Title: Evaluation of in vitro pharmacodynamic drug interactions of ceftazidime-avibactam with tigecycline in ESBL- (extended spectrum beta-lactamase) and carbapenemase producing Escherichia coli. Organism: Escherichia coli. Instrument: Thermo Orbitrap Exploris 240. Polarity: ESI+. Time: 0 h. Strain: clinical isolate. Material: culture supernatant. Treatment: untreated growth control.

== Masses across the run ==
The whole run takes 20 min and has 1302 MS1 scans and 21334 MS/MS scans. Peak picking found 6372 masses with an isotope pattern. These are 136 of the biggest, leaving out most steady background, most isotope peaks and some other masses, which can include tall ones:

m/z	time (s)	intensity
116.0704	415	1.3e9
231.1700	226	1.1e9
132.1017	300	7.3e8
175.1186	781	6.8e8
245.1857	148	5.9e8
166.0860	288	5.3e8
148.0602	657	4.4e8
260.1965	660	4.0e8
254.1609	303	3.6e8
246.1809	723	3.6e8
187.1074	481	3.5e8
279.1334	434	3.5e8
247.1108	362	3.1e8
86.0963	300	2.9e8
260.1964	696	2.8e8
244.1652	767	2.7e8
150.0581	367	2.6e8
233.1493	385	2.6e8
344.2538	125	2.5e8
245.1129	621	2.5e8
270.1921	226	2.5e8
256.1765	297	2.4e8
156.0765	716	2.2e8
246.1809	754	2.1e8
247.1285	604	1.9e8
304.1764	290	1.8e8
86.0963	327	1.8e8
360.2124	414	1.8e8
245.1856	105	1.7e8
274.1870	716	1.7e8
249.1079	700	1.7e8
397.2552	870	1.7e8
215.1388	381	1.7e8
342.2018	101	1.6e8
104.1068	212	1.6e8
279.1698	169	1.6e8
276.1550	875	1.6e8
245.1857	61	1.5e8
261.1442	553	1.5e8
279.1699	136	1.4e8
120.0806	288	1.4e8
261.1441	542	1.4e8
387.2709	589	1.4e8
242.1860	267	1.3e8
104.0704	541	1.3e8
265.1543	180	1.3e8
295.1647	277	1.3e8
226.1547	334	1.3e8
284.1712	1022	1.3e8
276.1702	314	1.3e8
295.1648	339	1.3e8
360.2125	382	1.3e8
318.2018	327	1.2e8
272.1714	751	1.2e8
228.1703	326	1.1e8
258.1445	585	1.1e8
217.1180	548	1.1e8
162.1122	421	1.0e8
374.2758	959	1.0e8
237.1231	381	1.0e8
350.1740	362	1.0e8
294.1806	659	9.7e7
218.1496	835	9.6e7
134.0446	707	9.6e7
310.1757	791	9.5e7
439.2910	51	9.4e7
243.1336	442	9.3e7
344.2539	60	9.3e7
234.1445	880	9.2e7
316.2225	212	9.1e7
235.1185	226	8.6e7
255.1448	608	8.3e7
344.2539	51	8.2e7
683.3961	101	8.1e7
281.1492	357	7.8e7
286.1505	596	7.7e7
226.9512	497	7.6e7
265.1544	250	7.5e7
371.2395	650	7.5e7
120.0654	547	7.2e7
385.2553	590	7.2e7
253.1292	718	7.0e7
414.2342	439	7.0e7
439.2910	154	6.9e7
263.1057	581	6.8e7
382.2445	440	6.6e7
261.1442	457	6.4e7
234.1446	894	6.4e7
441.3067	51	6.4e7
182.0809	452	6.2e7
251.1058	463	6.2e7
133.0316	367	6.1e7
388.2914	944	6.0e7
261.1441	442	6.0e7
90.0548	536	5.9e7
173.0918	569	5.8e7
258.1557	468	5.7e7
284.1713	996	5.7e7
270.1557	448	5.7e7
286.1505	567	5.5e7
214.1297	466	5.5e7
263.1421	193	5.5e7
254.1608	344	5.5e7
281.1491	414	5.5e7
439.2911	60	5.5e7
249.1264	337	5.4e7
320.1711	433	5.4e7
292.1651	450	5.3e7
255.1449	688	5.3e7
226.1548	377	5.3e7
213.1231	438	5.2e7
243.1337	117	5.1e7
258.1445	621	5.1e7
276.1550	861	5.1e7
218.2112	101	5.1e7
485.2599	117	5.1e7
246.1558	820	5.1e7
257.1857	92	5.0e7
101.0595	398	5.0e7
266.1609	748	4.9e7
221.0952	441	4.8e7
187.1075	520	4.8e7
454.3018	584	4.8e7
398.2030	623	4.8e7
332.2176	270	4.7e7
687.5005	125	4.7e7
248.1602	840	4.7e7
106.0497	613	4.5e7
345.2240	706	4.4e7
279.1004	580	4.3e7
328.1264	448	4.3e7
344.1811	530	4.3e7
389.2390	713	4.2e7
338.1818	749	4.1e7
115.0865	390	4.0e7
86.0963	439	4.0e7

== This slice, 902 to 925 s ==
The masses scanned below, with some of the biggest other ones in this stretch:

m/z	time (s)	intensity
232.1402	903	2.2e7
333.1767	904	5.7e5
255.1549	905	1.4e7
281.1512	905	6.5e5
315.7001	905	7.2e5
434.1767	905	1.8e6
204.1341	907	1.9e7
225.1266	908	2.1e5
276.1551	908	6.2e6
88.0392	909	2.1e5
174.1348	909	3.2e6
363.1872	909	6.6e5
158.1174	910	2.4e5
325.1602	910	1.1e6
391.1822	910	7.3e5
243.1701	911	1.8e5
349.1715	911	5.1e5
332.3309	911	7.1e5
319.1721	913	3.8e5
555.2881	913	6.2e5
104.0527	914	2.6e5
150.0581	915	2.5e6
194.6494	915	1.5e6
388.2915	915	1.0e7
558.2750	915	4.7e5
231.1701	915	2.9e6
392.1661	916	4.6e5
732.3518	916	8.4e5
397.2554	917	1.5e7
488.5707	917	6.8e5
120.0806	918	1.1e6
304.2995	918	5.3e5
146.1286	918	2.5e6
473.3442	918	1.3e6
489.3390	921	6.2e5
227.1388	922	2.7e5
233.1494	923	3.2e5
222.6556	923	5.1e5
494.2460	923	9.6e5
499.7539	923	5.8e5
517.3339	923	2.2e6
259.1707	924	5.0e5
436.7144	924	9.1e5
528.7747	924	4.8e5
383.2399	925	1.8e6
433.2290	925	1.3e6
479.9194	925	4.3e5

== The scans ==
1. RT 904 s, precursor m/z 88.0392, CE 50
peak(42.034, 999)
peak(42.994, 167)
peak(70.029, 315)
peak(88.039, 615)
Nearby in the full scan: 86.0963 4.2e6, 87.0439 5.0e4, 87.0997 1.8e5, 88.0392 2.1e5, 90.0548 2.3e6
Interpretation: C3H6NO2+; most likely C3H5NO2 as [M+H]+. No structure assigned.
Ranked candidates for C3H5NO2 [M+H]+:
  0.20 Dehydroalanine, C=C(N)C(=O)O
  0.04 Pyruvamide, CC(=O)C(N)=O
  0.04 2-iminiopropanoate, CC(=N)C(=O)O
  0.72 not listed
Fragment ions:
  42.034 C2H4N+ (CH2O2 lost)
  70.029 C3H4NO+ (H2O lost)
  88.039 C3H6NO2+ (precursor)

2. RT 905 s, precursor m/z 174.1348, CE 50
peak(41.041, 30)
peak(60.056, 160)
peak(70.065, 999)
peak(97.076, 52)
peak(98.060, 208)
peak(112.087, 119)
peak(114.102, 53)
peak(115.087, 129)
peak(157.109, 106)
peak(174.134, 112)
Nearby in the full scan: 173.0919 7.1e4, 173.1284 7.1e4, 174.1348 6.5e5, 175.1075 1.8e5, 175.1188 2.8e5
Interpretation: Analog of Arginine (N=C(N)NCCCC(N)C(=O)O); mass difference -0.9840, +HN -O. Likely C6H15N5O, observed as [M+H]+. The scaffold is a hypothesis.
Fragment ions:
  70.065 C4H8N+
  97.076 C5H9N2+ (CH7N3O lost)
  112.087 C5H10N3+ (CH6N2O lost)
  114.102 C5H12N3+ (CH4N2O lost)
  115.087 C5H11N2O+ (CH5N3 lost)
  157.109 C6H13N4O+ (NH3 lost)
  174.134 C6H16N5O+ (precursor)

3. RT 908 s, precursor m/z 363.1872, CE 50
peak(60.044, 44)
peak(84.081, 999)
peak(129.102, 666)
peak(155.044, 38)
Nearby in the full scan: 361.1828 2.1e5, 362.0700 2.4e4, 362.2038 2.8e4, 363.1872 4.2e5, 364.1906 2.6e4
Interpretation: C14H27N4O7+; most likely C14H26N4O7 as [M+H]+. No structure assigned.
Fragment ions:
  60.044 C2H6NO+
  84.081 C5H10N+
  129.102 C6H13N2O+

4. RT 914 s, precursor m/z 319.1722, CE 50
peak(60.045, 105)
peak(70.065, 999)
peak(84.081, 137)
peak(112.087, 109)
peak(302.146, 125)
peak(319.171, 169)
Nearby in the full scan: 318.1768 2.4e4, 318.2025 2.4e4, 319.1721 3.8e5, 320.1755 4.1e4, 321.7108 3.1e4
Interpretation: C11H23N6O5+; most likely C11H22N6O5 as [M+H]+. No structure assigned. Likely class: Polypeptides.
Ranked candidates for C11H22N6O5 [M+H]+:
  0.41 Arg-Ser-Gly, NC(N)=NCCCC(N)C(=O)NC(CO)C(=O)NCC(=O)O
  0.07 Ser-Arg-Gly, NC(N)=NCCCC(NC(=O)C(N)CO)C(=O)NCC(=O)O
  0.52 not listed
Fragment ions:
  60.045 C2H6NO+
  70.065 C4H8N+
  84.081 C5H10N+
  112.087 C5H10N3+
  302.146 C11H20N5O5+ (NH3 lost)
  319.171 C11H23N6O5+ (precursor)

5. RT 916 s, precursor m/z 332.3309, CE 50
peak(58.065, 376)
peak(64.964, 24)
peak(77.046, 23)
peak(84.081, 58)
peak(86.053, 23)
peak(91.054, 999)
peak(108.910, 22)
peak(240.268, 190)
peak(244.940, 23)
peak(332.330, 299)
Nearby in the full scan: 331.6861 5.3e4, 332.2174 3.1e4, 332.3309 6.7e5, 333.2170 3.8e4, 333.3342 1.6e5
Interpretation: Composition C23H42N+; not identified further. Likely class: Benzene and substituted derivatives.
Fragment ions:
  58.065 C3H8N+
  84.081 C5H10N+
  91.054 C7H7+
  240.268 C16H34N+ (C7H8 lost)
  332.330 C23H42N+ (precursor)

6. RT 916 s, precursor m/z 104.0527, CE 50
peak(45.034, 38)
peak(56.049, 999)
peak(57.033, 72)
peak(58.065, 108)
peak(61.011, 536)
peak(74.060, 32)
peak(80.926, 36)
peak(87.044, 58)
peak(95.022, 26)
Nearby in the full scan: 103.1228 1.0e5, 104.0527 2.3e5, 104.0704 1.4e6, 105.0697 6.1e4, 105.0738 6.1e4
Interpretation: Composition C4H10NS+; not identified further. Possibly formed in the source.
Fragment ions:
  56.049 C3H6N+ (CH4S lost)
  58.065 C3H8N+ (CH2S lost)
  61.011 C2H5S+ (C2H5N lost)

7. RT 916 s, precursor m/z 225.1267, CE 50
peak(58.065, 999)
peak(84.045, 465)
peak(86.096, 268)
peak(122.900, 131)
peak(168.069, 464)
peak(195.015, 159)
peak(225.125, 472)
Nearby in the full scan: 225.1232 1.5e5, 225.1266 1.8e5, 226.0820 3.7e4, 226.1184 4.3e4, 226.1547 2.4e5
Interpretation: Composition C8H21N2O3S+; not identified further. Likely class: Organic sulfonic acids and derivatives.
Fragment ions:
  58.065 C3H8N+
  84.045 C4H6NO+
  86.096 C5H12N+
  168.069 C5H14NO3S+ (C3H7N lost)
  225.125 C8H21N2O3S+ (precursor)

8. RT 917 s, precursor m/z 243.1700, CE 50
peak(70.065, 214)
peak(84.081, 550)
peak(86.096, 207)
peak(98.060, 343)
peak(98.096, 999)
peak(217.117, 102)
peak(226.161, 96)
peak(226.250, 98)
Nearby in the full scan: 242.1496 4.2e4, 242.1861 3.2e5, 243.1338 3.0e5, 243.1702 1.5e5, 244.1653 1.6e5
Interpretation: Composition C12H23N2O3+; not identified further.
Fragment ions:
  70.065 C4H8N+
  84.081 C5H10N+
  86.096 C5H12N+
  98.060 C5H8NO+
  98.096 C6H12N+

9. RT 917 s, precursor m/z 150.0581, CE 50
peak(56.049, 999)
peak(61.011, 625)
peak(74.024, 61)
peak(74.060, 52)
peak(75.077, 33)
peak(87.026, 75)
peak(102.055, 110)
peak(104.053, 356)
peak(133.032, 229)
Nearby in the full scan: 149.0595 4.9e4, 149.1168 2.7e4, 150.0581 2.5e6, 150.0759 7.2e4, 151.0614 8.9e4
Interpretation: Putatively Methionine (C5H11NO2S, [M+H]+): CSCCC(N)C(=O)O. (Organic acids and derivatives > Carboxylic acids and derivatives).
Fragment ions:
  56.049 C3H6N+ (C2H6O2S lost)
  61.011 C2H5S+ (C3H7NO2 lost)
  74.024 C2H4NO2+ (C3H8S lost)
  74.060 C3H8NO+ (C2H4OS lost)
  87.026 C4H7S+ (CH5NO2 lost)
  102.055 C4H8NO2+ (CH4S lost)
  104.053 C4H10NS+ (CH2O2 lost)
  133.032 C5H9O2S+ (NH3 lost)

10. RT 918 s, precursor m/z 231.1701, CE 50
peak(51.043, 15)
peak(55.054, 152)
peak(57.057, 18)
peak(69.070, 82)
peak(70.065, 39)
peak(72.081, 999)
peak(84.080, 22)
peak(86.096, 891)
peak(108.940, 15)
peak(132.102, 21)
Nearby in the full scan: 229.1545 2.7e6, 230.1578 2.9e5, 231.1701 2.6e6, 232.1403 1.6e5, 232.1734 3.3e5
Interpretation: ValylIsoleucine, C11H22N2O3, [M+H]+, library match (level 2). SMILES CC(CC)C(NC(=O)C(N)C(C)C)C(=O)O Regioisomers cannot be ruled out by MS2. Compound class: Organic acids and derivatives / Carboxylic acids and derivatives.
Fragment ions:
  55.054 C4H7+
  70.065 C4H8N+
  72.081 C4H10N+
  84.080 C5H10N+
  86.096 C5H12N+
  132.102 C6H14NO2+ (C5H9NO lost)

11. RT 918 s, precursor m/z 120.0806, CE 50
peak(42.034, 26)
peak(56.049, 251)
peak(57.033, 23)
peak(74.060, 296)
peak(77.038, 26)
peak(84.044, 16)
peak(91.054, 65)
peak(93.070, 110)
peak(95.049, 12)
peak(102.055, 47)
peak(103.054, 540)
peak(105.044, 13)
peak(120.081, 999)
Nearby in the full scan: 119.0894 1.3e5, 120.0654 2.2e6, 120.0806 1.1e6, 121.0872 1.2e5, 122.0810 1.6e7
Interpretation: Composition C8H10N+; not identified further. Possibly formed in the source.
Fragment ions:
  42.034 C2H4N+ (C6H6 lost)
  56.049 C3H6N+ (C5H4 lost)
  77.038 C6H5+ (C2H5N lost)
  91.054 C7H7+ (CH3N lost)
  93.070 C7H9+ (HCN lost)
  103.054 C8H7+ (NH3 lost)
  120.081 C8H10N+ (precursor)

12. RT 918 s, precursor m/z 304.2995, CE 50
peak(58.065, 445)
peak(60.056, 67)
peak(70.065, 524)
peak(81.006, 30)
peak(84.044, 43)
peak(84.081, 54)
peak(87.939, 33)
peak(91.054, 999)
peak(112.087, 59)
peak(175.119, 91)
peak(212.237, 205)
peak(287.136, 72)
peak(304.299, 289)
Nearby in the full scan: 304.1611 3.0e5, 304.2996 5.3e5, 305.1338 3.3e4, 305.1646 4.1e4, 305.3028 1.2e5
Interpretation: Composition C21H38N+; not identified further. Likely class: Benzene and substituted derivatives.
Fragment ions:
  58.065 C3H8N+
  70.065 C4H8N+
  84.081 C5H10N+
  91.054 C7H7+
  212.237 C14H30N+ (C7H8 lost)
  304.299 C21H38N+ (precursor)

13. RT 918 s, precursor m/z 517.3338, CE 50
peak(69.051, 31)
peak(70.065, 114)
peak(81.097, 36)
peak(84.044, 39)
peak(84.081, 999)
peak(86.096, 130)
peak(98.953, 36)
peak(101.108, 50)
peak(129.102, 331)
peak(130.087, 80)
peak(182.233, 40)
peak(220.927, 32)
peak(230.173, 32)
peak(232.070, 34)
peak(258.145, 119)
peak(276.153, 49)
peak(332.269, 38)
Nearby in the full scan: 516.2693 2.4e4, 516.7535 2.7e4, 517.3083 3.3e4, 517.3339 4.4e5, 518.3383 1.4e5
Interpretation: C23H45N6O7+; most likely C23H44N6O7 as [M+H]+. No structure assigned. Likely class: Polypeptides.
Fragment ions:
  70.065 C4H8N+
  84.081 C5H10N+
  86.096 C5H12N+
  101.108 C5H13N2+
  129.102 C6H13N2O+
  130.087 C6H12NO2+
  258.145 C11H20N3O4+

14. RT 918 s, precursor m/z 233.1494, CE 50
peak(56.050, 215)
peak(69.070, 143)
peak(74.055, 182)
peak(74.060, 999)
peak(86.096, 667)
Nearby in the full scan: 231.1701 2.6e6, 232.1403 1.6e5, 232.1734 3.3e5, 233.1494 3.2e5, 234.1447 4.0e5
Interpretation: C10H21N2O4+; most likely C10H20N2O4 as [M+H]+. No structure assigned. Likely class: Carboxylic acids and derivatives.
Fragment ions:
  56.050 C3H6N+
  69.070 C5H9+
  74.060 C3H8NO+
  86.096 C5H12N+

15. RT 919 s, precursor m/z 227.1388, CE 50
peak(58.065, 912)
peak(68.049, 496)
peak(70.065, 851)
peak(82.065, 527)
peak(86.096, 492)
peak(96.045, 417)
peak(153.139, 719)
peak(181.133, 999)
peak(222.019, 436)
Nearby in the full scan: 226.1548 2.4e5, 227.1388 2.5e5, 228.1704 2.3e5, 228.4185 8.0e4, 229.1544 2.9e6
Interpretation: C11H19N2O3+; most likely C11H18N2O3 as [M+H]+. No structure assigned. Likely class: Carboxylic acids and derivatives.
Ranked candidates for C11H18N2O3 [M+H]+:
  0.12 cyclo(L-Leu-L-4-Hyp), CC(C)CC1NC(=O)C2CC(O)CN2C1=O
  0.10 CC(C)CC1NC(=O)C2C(O)CCN2C1=O
  0.07 CCC(C)C1NC(=O)C2C(O)CCN2C1=O
  0.04 CCC(C)C1NC(=O)C2CCC(O)N2C1=O
  0.04 Staphyloamide A, CCC(C)C1NC(=O)C2(O)CCCN2C1=O
  0.63 not listed
Fragment ions:
  58.065 C3H8N+
  68.049 C4H6N+
  70.065 C4H8N+
  82.065 C5H8N+
  86.096 C5H12N+
  96.045 C5H6NO+
  153.139 C9H17N2+ (C2H2O3 lost)
  181.133 C10H17N2O+ (CH2O2 lost)

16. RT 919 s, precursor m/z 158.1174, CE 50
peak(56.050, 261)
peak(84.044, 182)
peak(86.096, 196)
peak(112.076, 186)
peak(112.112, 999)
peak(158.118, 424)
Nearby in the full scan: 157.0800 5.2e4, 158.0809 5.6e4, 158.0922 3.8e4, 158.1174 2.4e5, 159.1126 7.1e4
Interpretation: C8H16NO2+; most likely C8H15NO2 as [M+H]+. No structure assigned. Likely class: Carboxylic acids and derivatives.
Fragment ions:
  56.050 C3H6N+
  84.044 C4H6NO+ (C4H10O lost)
  86.096 C5H12N+ (C3H4O2 lost)
  112.076 C6H10NO+ (C2H6O lost)
  112.112 C7H14N+ (CH2O2 lost)
  158.118 C8H16NO2+ (precursor)

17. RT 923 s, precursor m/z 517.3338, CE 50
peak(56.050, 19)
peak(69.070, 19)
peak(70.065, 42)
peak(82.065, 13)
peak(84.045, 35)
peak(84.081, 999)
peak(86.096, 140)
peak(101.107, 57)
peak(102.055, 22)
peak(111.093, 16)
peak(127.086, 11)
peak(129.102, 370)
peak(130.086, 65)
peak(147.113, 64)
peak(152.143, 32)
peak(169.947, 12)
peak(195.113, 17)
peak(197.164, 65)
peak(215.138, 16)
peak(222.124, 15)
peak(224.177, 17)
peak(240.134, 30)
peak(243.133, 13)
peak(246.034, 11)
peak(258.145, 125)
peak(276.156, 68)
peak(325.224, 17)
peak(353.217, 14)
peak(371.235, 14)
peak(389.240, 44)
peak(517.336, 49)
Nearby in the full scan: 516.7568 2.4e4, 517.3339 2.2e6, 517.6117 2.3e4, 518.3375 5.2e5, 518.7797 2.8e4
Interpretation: C23H45N6O7+; most likely C23H44N6O7 as [M+H]+. No structure assigned. Likely class: Polypeptides.
Fragment ions:
  70.065 C4H8N+
  84.081 C5H10N+
  86.096 C5H12N+
  101.107 C5H13N2+
  129.102 C6H13N2O+
  130.086 C6H12NO2+
  147.113 C6H15N2O2+
  197.164 C11H21N2O+
  258.145 C11H20N3O4+
  276.156 C11H22N3O5+
  389.240 C17H33N4O6+
  517.336 C23H45N6O7+ (precursor)

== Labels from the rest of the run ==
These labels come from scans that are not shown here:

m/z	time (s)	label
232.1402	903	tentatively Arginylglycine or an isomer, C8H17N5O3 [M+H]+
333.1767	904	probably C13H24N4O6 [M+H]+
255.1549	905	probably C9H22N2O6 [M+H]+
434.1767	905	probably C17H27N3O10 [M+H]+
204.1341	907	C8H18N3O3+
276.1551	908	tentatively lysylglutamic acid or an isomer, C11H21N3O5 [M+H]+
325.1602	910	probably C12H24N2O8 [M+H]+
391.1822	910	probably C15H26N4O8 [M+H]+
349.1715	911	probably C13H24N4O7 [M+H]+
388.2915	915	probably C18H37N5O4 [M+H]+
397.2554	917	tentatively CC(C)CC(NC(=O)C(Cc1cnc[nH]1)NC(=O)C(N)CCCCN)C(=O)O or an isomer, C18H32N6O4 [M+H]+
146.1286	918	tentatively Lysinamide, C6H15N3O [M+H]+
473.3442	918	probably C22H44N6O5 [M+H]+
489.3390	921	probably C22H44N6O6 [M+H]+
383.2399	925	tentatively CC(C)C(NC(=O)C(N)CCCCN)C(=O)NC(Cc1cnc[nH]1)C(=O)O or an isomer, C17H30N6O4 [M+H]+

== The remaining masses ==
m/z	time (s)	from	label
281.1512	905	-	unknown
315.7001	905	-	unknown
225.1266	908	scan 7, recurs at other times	C8H21N2O3S+ (perhaps background, or a peak's tail)
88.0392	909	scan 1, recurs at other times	probably C3H5NO2 [M+H]+ (perhaps background, or a peak's tail)
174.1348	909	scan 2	probably C6H15N5O [M+H]+
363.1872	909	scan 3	probably C14H26N4O7 [M+H]+
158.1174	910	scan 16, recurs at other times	probably C8H15NO2 [M+H]+ (perhaps background, or a peak's tail)
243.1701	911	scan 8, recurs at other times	C12H23N2O3+ (perhaps background, or a peak's tail)
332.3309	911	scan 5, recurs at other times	C23H42N+ (perhaps background, or a peak's tail)
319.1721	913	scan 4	probably C11H22N6O5 [M+H]+
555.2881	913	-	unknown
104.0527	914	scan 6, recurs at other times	C4H10NS+ (perhaps background, or a peak's tail)
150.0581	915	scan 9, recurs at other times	putatively Methionine, C5H11NO2S [M+H]+ (perhaps background, or a peak's tail)
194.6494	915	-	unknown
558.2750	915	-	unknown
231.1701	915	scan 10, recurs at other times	putatively ValylIsoleucine or an isomer, C11H22N2O3 [M+H]+ (perhaps background, or a peak's tail)
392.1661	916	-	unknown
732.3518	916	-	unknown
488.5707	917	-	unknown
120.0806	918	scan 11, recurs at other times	C8H10N+ (perhaps background, or a peak's tail)
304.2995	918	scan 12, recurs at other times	C21H38N+ (perhaps background, or a peak's tail)
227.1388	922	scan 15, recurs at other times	probably C11H18N2O3 [M+H]+ (perhaps background, or a peak's tail)
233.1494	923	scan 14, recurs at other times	probably C10H20N2O4 [M+H]+ (perhaps background, or a peak's tail)
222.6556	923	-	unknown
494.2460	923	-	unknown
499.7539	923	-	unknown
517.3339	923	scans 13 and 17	probably C23H44N6O7 [M+H]+
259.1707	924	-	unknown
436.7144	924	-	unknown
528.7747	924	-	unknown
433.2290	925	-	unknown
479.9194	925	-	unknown